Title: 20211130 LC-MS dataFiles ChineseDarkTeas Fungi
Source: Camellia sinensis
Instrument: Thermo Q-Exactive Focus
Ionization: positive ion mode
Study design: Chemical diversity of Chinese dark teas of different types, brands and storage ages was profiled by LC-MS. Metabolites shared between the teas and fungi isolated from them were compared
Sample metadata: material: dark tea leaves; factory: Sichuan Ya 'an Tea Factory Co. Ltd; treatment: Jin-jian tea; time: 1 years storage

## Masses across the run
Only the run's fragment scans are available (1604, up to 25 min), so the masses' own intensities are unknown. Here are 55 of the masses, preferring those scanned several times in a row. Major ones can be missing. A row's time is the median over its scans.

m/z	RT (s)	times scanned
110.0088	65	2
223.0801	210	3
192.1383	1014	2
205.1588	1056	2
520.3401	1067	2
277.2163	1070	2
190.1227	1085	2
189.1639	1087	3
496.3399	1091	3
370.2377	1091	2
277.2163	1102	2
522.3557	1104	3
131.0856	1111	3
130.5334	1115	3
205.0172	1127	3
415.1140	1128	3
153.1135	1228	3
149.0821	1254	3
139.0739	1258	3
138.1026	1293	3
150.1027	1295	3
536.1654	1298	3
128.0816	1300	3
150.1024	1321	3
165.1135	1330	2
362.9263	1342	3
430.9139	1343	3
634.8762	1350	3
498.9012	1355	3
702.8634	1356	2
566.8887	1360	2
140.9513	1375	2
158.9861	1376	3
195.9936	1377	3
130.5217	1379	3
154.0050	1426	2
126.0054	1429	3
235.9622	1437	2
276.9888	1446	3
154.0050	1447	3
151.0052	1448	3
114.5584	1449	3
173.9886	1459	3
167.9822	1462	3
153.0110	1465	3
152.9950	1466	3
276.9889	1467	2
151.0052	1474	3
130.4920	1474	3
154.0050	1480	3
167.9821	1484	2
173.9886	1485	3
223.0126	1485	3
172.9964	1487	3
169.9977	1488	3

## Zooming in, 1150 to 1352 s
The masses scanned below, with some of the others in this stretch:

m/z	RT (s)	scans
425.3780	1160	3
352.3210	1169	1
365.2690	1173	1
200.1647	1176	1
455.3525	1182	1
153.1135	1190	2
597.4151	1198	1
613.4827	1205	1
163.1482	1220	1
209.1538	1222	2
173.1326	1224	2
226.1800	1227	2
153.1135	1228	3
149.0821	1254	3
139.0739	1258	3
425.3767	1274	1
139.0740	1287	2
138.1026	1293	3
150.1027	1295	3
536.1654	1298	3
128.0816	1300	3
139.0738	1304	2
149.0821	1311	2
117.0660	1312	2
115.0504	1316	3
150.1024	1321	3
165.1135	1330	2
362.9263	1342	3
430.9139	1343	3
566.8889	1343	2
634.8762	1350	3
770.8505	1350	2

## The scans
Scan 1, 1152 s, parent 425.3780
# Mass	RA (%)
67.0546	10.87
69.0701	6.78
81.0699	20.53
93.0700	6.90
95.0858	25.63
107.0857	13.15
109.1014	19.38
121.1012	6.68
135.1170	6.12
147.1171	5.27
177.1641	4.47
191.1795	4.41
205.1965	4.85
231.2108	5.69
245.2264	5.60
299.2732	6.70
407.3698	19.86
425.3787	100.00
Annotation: The ion is C30H49O+. Likely class: Prenol lipids.
Assigned peaks:
425.3787: C30H49O+ precursor
299.2732: C22H35+
245.2264: C18H29+
231.2108: C17H27+
191.1795: C14H23+
177.1641: C13H21+
147.1171: C11H15+
135.1170: C10H15+
121.1012: C9H13+
109.1014: C8H13+
107.0857: C8H11+
95.0858: C7H11+
93.0700: C7H9+
81.0699: C6H9+
69.0701: C5H9+
67.0546: C5H7+

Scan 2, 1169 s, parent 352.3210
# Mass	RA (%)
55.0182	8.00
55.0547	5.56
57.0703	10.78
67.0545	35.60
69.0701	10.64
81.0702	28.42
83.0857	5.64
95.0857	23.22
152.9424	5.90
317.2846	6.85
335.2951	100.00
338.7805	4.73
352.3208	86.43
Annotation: The ion is C22H42NO2+.
Assigned peaks:
352.3208: C22H42NO2+ precursor
335.2951: C22H39O2+ (NH3 lost)
317.2846: C22H37O+ (H2O + NH3 lost)
95.0857: C7H11+
83.0857: C6H11+
81.0702: C6H9+
69.0701: C5H9+
67.0545: C5H7+
57.0703: C4H9+
55.0547: C4H7+
55.0182: C3H3O+

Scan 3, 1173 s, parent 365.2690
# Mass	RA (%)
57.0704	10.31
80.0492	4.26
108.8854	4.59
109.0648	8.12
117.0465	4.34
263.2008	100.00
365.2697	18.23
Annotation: The ion is C22H37O4+.
Assigned peaks:
365.2697: C22H37O4+ precursor
263.2008: C17H27O2+
109.0648: C7H9O+
57.0704: C4H9+

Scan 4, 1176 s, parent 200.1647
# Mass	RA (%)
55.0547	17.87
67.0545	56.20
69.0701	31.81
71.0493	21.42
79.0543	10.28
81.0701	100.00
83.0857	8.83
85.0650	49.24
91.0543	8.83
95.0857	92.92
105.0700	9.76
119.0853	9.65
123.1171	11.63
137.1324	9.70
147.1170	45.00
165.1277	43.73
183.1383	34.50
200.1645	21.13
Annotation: The ion is C11H22NO2+.
Assigned peaks:
200.1645: C11H22NO2+ precursor
183.1383: C11H19O2+ (NH3 lost)
165.1277: C11H17O+ (H2O + NH3 lost)
147.1170: C11H15+ (2 H2O + NH3 lost)
137.1324: C10H17+ (CH5NO2 lost)
123.1171: C9H15+ (C2H7NO2 lost)
119.0853: C9H11+
105.0700: C8H9+
95.0857: C7H11+
91.0543: C7H7+
85.0650: C5H9O+
83.0857: C6H11+
81.0701: C6H9+
79.0543: C6H7+
71.0493: C4H7O+
69.0701: C5H9+
67.0545: C5H7+
55.0547: C4H7+

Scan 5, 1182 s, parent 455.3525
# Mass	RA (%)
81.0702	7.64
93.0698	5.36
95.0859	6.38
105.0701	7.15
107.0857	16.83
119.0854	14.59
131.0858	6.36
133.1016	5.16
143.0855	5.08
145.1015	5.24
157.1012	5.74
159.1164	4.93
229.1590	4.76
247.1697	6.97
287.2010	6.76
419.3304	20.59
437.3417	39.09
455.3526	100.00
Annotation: The ion is C30H47O3+. Likely class: Prenol lipids.
Assigned peaks:
455.3526: C30H47O3+ precursor
437.3417: C30H45O2+ (H2O lost)
419.3304: C30H43O+ (2 H2O lost)
287.2010: C19H27O2+
247.1697: C16H23O2+
229.1590: C16H21O+
159.1164: C12H15+
157.1012: C12H13+
145.1015: C11H13+
143.0855: C11H11+
133.1016: C10H13+
131.0858: C10H11+
119.0854: C9H11+
107.0857: C8H11+
105.0701: C8H9+
95.0859: C7H11+
93.0698: C7H9+
81.0702: C6H9+

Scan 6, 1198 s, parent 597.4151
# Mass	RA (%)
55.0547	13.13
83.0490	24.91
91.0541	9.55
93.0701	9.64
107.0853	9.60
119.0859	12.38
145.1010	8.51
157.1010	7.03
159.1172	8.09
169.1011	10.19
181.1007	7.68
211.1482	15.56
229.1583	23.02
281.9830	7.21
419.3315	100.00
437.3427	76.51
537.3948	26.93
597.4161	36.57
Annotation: The ion is C37H57O6+.
Assigned peaks:
597.4161: C37H57O6+ precursor
537.3948: C35H53O4+ (C2H4O2 lost)
437.3427: C30H45O2+
419.3315: C30H43O+
229.1583: C16H21O+
211.1482: C16H19+
181.1007: C14H13+
169.1011: C13H13+
159.1172: C12H15+
157.1010: C12H13+
145.1010: C11H13+
119.0859: C9H11+
107.0853: C8H11+
93.0701: C7H9+
91.0541: C7H7+
83.0490: C5H7O+
55.0547: C4H7+

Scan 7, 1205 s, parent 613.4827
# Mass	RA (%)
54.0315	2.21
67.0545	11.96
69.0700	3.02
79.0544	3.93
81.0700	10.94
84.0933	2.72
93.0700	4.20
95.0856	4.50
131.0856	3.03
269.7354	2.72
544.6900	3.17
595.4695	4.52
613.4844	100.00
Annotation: Likely formula C39H64O5 ([M+H]+, ion C39H65O5+). This scan alone may not settle the call.
Assigned peaks:
613.4844: C39H65O5+ precursor
131.0856: C10H11+
95.0856: C7H11+
93.0700: C7H9+
81.0700: C6H9+
79.0544: C6H7+
69.0700: C5H9+
67.0545: C5H7+

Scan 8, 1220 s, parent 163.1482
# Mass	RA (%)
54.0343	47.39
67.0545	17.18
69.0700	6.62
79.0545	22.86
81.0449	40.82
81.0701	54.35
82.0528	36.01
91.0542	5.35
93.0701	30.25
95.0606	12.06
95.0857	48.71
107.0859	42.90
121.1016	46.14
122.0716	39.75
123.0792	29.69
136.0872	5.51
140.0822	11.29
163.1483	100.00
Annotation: The ion is C12H19+.
Assigned peaks:
163.1483: C12H19+ precursor
121.1016: C9H13+ (C3H6 lost)
107.0859: C8H11+ (C4H8 lost)
95.0857: C7H11+ (C5H8 lost)
93.0701: C7H9+ (C5H10 lost)
91.0542: C7H7+ (C5H12 lost)
81.0701: C6H9+ (C6H10 lost)
79.0545: C6H7+ (C6H12 lost)
69.0700: C5H9+ (C7H10 lost)
67.0545: C5H7+ (C7H12 lost)

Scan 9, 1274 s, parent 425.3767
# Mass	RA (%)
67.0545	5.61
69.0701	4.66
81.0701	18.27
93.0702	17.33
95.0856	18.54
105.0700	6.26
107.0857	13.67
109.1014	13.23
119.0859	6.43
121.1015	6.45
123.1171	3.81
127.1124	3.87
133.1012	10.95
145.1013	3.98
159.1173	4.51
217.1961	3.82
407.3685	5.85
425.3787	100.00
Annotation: The ion is C30H49O+.
Assigned peaks:
425.3787: C30H49O+ precursor
407.3685: C30H47+ (H2O lost)
217.1961: C16H25+
159.1173: C12H15+
145.1013: C11H13+
133.1012: C10H13+
127.1124: C8H15O+
123.1171: C9H15+
121.1015: C9H13+
119.0859: C9H11+
109.1014: C8H13+
107.0857: C8H11+
105.0700: C8H9+
95.0856: C7H11+
93.0702: C7H9+
81.0701: C6H9+
69.0701: C5H9+
67.0545: C5H7+

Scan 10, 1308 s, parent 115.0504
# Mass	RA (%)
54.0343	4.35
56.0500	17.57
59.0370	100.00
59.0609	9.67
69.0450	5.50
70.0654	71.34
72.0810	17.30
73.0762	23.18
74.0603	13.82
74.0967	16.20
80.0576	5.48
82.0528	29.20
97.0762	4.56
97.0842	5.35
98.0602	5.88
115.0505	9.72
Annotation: Best ion formula, uncertain: C4H7N2O2+.

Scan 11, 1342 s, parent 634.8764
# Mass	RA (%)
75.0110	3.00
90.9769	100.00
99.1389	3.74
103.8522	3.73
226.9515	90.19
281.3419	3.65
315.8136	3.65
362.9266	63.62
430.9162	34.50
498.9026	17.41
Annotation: Likely salt cluster ion.

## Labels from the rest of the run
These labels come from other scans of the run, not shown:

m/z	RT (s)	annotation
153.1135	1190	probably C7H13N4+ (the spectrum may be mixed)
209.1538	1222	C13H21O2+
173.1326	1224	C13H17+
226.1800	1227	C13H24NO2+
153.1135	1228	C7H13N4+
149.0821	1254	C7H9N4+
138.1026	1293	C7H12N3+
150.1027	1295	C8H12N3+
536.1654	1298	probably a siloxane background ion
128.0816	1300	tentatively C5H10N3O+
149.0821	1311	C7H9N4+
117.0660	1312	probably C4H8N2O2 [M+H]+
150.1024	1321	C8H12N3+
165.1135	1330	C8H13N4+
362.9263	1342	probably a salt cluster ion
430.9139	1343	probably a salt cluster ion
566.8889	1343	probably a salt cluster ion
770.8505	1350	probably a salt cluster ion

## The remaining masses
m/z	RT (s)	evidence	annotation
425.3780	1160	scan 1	C30H49O+
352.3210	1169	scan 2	C22H42NO2+
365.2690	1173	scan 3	C22H37O4+
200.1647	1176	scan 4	C11H22NO2+
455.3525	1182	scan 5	C30H47O3+
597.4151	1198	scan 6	C37H57O6+
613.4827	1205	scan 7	probably C39H64O5 [M+H]+
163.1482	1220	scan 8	C12H19+
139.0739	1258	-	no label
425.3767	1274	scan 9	C30H49O+
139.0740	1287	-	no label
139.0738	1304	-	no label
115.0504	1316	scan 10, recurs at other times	tentatively C4H7N2O2+ (perhaps background, or a peak's tail)
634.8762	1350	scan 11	probably a salt cluster ion